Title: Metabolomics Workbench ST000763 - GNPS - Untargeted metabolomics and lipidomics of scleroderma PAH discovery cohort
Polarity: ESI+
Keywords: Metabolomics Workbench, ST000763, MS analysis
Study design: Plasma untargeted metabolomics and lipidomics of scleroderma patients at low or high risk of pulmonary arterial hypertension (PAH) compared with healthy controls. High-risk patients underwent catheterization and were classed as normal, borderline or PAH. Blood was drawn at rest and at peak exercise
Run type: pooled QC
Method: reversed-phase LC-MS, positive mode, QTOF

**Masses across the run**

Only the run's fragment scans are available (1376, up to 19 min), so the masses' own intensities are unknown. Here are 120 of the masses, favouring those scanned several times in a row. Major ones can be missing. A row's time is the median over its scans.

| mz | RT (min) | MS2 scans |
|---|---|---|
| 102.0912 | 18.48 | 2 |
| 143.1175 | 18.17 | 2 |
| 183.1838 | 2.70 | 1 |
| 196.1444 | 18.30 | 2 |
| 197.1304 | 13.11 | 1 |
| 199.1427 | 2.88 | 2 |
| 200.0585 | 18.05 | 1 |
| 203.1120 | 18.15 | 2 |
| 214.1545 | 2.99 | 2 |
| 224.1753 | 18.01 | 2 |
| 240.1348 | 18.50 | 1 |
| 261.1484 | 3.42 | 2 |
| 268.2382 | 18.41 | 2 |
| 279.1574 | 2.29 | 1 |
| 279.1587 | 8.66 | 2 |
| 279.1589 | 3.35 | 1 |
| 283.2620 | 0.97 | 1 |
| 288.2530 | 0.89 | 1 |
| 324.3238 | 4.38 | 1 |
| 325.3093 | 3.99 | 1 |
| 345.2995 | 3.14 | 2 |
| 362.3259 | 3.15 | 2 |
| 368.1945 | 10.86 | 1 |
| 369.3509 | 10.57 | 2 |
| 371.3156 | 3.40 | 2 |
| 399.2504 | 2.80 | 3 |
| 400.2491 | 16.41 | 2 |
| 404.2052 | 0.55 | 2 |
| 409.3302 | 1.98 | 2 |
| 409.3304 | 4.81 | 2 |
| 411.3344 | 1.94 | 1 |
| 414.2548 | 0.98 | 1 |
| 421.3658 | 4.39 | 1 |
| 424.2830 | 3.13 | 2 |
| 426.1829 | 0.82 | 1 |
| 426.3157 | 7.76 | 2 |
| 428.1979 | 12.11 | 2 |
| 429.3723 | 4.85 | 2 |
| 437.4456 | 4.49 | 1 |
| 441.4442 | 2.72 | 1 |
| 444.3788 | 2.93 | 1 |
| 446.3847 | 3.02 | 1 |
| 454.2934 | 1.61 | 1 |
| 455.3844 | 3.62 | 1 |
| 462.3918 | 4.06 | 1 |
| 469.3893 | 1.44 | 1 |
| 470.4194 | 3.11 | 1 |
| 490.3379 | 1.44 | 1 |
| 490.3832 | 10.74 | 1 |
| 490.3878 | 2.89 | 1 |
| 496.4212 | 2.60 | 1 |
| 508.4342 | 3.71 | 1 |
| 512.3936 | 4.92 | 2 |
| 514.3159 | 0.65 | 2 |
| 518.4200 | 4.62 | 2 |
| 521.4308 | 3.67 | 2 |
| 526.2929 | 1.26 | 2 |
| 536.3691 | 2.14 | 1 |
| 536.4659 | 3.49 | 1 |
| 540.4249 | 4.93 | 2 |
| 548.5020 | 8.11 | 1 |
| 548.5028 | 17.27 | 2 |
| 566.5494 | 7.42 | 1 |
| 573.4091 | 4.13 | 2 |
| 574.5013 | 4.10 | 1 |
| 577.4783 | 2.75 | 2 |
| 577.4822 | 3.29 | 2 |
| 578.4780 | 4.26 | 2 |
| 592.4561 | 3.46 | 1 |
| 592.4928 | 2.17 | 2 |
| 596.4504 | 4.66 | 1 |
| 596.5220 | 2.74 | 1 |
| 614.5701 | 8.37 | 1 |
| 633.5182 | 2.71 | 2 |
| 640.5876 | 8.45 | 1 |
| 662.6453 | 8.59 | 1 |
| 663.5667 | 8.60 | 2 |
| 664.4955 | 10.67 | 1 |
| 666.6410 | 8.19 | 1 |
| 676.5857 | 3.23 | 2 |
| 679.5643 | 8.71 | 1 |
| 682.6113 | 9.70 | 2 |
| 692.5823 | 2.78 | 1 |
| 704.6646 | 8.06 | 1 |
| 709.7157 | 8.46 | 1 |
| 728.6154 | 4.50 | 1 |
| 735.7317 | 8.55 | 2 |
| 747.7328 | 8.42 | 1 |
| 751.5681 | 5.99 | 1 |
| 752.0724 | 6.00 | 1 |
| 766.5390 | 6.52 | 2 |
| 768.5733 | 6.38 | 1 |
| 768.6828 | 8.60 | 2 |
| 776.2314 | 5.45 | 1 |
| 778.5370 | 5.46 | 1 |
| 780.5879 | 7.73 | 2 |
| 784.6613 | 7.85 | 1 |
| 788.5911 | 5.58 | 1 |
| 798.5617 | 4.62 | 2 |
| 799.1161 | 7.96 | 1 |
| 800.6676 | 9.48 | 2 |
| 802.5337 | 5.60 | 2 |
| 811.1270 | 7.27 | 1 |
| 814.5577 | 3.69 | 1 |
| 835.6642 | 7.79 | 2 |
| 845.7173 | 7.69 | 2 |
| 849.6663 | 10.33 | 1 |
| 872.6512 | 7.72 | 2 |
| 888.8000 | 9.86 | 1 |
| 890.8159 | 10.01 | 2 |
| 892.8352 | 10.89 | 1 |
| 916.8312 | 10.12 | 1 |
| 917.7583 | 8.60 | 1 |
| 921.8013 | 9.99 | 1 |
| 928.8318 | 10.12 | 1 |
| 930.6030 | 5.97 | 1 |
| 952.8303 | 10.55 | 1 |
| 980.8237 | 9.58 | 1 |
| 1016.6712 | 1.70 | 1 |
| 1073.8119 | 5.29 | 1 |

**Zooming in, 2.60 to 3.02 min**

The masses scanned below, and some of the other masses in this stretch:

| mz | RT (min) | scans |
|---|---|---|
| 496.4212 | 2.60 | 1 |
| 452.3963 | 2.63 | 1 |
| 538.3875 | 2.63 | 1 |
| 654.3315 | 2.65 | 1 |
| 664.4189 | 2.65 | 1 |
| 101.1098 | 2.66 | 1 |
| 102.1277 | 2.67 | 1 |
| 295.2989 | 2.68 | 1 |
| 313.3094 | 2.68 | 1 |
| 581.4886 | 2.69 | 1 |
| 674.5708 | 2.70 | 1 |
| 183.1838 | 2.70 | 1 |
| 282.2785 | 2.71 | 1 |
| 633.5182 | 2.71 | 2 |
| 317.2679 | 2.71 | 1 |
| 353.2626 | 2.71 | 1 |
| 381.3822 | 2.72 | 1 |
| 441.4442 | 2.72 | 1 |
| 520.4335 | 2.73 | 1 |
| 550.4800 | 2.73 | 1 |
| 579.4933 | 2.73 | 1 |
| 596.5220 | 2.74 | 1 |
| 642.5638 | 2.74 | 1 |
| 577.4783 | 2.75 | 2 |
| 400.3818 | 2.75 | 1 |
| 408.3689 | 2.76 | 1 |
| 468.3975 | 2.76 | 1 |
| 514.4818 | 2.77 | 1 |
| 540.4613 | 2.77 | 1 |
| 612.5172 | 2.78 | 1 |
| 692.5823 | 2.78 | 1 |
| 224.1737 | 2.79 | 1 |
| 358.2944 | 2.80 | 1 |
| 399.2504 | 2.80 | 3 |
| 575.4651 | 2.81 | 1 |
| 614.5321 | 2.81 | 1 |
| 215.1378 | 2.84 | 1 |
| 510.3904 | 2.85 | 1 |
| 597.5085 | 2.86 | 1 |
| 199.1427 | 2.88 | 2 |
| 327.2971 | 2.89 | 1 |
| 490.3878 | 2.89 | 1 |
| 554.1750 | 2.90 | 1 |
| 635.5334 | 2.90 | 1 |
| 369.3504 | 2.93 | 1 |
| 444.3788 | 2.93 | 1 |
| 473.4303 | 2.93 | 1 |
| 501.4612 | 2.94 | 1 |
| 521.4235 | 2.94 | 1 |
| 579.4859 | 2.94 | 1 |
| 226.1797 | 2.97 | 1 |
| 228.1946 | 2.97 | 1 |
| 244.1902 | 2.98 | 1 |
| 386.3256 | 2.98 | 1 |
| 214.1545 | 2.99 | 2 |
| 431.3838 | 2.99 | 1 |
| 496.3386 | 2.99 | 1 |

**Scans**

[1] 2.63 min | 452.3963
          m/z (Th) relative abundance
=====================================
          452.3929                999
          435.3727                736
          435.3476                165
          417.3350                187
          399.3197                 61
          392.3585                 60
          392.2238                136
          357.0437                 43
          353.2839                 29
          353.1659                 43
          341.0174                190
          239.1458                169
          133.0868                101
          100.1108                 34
Ranked ion formulas (unconfirmed): C30H50N3+, score 0.37. Losses from the precursor: NH3 to 435.3727. Fragments with one fitting formula: 133.0868 C6H13O3+.

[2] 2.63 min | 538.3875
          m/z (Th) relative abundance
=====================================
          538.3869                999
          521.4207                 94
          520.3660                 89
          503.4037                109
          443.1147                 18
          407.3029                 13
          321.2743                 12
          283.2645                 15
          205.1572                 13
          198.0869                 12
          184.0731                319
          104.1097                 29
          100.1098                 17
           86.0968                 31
A weak lead: LPC 19:0, C27H56NO7P, [M+H]+. A better scan would help confirm this. (p = 0.54).
Peak formulas, by exact mass:
  538.3869: C27H57NO7P+ (precursor)
  283.2645: C18H35O2+
  184.0731: C5H15NO4P+
  86.0968: C5H12N+

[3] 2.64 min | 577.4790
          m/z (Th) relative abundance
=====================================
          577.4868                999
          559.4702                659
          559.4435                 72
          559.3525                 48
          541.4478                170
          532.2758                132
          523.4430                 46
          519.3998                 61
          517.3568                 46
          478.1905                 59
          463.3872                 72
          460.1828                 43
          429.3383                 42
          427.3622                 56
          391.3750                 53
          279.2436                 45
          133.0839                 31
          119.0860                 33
Ion C36H65O5+, likely [M+H]+ of C36H64O5; structure open. A better scan would help confirm this. (p = 0.72).
Peak formulas, by exact mass:
  577.4868: C36H65O5+ (precursor)
  559.4702: C36H63O4+ loss of H2O
  119.0860: C9H11+

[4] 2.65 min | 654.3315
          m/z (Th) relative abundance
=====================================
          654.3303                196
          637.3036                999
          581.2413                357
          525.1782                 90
Tentatively CC(C)(C)c1ccc(OP2(=O)OCC3(CO2)COP(=O)(Oc2ccc(C(C)(C)C)cc2C(C)(C)C)OC3)c(C(C)(C)C)c1 (C33H50O8P2, [M+NH4]+). (p = 0.63).
Peak formulas, by exact mass:
  654.3303: C33H54NO8P2+ (precursor)
  637.3036: C33H51O8P2+ loss of NH3
  581.2413: C29H43O8P2+ loss of C4H11N
  525.1782: C25H35O8P2+ loss of C8H19N
Candidates for C33H50O8P2 [M+NH4]+, with the chance of each:
  CC(C)(C)c1ccc(OP2(=O)OCC3(CO2)COP(=O)(Oc2ccc(C(C)(C)C)cc2C(C)(C)C)OC3)c(C(C)(C)C)c1 0.63
  other 0.37

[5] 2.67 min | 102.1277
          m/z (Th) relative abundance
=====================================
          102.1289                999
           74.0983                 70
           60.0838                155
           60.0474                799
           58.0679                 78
Ion formula probably C6H16N+.

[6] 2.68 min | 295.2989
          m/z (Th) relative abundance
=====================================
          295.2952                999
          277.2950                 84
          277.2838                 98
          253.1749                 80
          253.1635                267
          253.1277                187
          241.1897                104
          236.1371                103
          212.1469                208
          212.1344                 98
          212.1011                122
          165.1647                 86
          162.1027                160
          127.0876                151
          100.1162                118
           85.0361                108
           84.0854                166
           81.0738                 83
Fragments with one fitting formula: 165.1647 C12H21+.

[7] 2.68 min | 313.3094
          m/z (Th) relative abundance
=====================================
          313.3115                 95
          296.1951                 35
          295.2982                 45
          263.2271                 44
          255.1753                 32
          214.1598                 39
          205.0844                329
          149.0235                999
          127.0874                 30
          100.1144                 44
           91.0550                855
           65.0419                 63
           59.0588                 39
Ion formula probably C20H41O2+.

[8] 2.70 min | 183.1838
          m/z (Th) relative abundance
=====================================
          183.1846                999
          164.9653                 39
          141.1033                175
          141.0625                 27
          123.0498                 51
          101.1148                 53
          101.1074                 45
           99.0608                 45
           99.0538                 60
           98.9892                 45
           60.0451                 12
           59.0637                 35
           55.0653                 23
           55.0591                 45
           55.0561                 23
Ion formula probably C11H23N2+. A better scan would help confirm this.

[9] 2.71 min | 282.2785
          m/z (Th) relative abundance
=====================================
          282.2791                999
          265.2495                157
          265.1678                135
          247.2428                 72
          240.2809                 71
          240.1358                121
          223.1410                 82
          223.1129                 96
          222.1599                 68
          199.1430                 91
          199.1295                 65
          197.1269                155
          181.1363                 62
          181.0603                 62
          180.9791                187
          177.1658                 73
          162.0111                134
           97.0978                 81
Ion formula probably C18H36NO+.

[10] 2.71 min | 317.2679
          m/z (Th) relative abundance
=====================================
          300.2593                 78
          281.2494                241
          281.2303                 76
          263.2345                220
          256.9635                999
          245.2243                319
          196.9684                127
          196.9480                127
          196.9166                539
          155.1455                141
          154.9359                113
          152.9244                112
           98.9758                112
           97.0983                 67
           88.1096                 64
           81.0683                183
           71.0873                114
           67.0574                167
The ion is C18H37O4+. A better scan would help confirm this. Some main peaks are unassigned, so the spectrum may be mixed.

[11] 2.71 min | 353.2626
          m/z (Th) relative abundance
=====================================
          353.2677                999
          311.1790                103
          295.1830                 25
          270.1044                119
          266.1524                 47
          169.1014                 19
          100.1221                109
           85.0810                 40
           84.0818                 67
Fragments with one fitting formula: 84.0818 C5H10N+. Commonly read as 84.0818 (lysine or pipecolate immonium), though other structures fit.

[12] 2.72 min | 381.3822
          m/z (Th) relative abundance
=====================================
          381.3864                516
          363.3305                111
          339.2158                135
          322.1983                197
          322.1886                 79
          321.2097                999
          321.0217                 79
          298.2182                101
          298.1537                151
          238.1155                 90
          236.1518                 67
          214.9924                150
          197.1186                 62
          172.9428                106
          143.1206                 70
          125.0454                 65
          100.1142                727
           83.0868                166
Ion formula probably C24H49N2O+. A better scan would help confirm this. Some main peaks are unassigned, so the spectrum may be mixed.

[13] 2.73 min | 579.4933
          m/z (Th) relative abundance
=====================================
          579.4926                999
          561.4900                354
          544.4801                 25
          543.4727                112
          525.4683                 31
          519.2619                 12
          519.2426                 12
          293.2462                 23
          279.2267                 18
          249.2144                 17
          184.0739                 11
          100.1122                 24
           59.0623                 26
Losses from the precursor: 2 H2O to 543.4727. Fragments with one fitting formula: 100.1122 C6H14N+.

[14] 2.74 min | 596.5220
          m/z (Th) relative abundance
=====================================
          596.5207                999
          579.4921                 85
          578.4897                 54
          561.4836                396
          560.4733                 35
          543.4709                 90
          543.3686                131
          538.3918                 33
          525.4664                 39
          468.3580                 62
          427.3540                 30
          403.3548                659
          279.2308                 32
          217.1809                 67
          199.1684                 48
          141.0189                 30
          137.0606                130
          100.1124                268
Fragments with one fitting formula: 137.0606 C8H9O2+, 100.1124 C6H14N+.

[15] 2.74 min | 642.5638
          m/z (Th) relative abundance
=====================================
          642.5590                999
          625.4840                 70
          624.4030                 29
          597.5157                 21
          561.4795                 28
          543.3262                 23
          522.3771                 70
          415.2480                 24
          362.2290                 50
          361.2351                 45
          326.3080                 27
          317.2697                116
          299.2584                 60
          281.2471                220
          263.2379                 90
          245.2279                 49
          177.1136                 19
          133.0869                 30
Ranked ion formulas (unconfirmed): C38H76NO6+, score 0.53. If C38H76NO6+: fragments: 317.2697 C18H37O4+, 299.2584 C18H35O3+, 281.2471 C18H33O2+, 263.2379 C18H31O+, 245.2279 C18H29+.

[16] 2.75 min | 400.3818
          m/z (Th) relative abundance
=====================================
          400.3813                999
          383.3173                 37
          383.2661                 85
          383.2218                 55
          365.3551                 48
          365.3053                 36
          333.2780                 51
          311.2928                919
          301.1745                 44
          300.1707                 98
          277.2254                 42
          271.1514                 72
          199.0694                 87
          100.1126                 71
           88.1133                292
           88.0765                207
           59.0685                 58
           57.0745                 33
Fragments with one fitting formula: 100.1126 C6H14N+, 88.0765 C4H10NO+.

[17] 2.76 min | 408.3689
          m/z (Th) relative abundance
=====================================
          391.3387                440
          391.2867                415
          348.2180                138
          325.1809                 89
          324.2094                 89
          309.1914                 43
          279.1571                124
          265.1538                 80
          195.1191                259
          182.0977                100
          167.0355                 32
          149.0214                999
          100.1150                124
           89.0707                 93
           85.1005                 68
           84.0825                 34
Fragments with one fitting formula: 89.0707 C3H9N2O+, 85.1005 C6H13+.

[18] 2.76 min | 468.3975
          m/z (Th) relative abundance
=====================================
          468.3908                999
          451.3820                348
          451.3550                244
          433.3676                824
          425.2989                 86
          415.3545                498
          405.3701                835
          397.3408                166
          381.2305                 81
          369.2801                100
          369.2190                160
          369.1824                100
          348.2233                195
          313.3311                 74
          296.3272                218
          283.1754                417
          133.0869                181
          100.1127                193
Fragments with one fitting formula: 133.0869 C6H13O3+, 100.1127 C6H14N+. Commonly read as 133.0869 (polyethylene glycol unit), though other structures fit.

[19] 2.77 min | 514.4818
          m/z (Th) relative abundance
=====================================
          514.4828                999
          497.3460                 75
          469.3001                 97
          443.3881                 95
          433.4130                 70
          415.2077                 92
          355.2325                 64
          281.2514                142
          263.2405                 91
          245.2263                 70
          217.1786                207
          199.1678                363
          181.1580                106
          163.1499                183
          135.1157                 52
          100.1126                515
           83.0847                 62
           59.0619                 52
Ion formula probably C31H64NO4+.

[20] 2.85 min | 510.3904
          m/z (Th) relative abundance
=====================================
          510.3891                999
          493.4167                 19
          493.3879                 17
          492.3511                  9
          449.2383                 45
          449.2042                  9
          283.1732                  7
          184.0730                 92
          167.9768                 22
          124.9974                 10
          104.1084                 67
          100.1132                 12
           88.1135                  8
A weak lead: LPC O-18:0, C26H56NO6P, [M+H]+.

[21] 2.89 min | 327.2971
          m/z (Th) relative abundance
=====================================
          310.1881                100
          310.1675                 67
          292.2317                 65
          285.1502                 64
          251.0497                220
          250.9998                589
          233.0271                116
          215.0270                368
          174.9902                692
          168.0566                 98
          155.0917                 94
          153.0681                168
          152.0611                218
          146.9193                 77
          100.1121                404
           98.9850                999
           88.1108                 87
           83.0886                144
Fragments with one fitting formula: 100.1121 C6H14N+.

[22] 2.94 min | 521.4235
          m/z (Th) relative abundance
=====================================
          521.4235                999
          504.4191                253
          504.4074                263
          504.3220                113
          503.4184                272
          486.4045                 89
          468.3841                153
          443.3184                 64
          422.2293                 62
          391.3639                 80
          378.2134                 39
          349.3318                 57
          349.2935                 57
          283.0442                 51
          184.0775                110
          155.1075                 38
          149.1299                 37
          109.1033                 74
Fragments with one fitting formula: 155.1075 C9H15O2+.

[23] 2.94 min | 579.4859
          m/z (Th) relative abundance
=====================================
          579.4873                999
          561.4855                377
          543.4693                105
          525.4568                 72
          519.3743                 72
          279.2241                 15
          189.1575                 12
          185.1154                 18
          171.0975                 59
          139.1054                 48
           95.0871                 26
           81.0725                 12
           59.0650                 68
Losses from the precursor: 2 H2O to 543.4693, 3 H2O to 525.4568.

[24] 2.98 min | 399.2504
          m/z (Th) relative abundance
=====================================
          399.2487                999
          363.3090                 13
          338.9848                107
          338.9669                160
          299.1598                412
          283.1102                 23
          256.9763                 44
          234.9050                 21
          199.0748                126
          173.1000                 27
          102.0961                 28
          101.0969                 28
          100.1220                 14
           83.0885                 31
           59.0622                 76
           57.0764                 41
Ion formula probably C18H40O7P+. A better scan would help confirm this.

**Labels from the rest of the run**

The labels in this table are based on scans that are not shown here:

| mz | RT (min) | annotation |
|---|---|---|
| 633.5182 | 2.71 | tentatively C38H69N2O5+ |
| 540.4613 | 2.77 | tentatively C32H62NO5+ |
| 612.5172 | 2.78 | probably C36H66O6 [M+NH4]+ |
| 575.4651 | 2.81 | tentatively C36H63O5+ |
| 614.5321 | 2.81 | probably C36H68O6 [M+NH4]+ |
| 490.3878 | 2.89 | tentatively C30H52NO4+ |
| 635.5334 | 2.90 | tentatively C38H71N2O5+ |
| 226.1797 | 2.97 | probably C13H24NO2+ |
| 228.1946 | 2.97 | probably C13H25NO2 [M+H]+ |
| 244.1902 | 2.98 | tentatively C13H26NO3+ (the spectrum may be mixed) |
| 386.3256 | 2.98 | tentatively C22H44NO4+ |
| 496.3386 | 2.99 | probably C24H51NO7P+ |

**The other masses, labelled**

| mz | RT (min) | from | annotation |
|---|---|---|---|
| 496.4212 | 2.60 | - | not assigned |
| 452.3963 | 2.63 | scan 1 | not assigned |
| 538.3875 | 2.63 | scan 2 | tentatively LPC 19:0, C27H56NO7P [M+H]+ |
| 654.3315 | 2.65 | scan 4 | tentatively CC(C)(C)c1ccc(OP2(=O)OCC3(CO2)COP(=O)(Oc2ccc(C(C)(C)C)cc2C(C)(C)C)OC3)c(C(C)(C)C)c1, C33H50O8P2 [M+NH4]+, usually a lab contaminant |
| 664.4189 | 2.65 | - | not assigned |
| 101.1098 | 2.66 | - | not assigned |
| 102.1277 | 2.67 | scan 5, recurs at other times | tentatively C6H16N+ (perhaps background, or a peak's tail) |
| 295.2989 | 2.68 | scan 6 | not assigned |
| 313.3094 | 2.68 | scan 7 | tentatively C20H41O2+ |
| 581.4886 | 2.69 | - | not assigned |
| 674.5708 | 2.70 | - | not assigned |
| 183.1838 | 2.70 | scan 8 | tentatively C11H23N2+ |
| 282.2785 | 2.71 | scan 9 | tentatively C18H36NO+ |
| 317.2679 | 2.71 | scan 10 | probably C18H37O4+ (the spectrum may be mixed) |
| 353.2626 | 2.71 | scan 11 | not assigned |
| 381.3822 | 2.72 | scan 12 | tentatively C24H49N2O+ (the spectrum may be mixed) |
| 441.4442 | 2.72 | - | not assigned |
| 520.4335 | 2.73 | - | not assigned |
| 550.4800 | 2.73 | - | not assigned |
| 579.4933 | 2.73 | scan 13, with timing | probably [M+H-H2O]+ of the molecule that gives 614.5321 (C36H68O6) |
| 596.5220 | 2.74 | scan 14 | not assigned |
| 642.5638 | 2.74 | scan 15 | not assigned |
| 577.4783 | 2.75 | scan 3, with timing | probably [M+H-H2O]+ of the molecule that gives 612.5172 (C36H66O6) |
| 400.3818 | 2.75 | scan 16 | not assigned |
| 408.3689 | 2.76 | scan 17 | not assigned |
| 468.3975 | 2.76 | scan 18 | not assigned |
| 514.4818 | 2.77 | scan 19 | tentatively C31H64NO4+ |
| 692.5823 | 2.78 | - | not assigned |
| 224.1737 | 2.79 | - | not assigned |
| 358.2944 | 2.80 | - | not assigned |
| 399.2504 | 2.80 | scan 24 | tentatively C18H40O7P+ |
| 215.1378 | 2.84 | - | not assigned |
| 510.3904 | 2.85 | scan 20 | tentatively LPC O-18:0, C26H56NO6P [M+H]+ |
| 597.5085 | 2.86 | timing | probably [M+H]+ of the molecule that gives 614.5321 (C36H68O6) |
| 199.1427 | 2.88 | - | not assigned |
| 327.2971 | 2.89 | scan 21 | not assigned |
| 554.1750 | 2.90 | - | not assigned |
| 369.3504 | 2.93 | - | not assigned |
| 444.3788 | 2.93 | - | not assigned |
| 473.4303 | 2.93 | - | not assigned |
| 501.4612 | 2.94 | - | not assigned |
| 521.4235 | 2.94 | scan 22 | not assigned |
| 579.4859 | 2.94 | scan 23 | not assigned |
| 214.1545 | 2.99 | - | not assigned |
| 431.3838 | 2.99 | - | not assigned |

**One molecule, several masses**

- At 2.78 min, 2 masses probably come from one molecule, C36H66O6: 612.5172 [M+NH4]+ and 577.4783 [M+H-H2O]+.
- At 2.81 min, 3 masses probably come from one molecule, C36H68O6: 614.5321 [M+NH4]+, 597.5085 [M+H]+ and 579.4933 [M+H-H2O]+.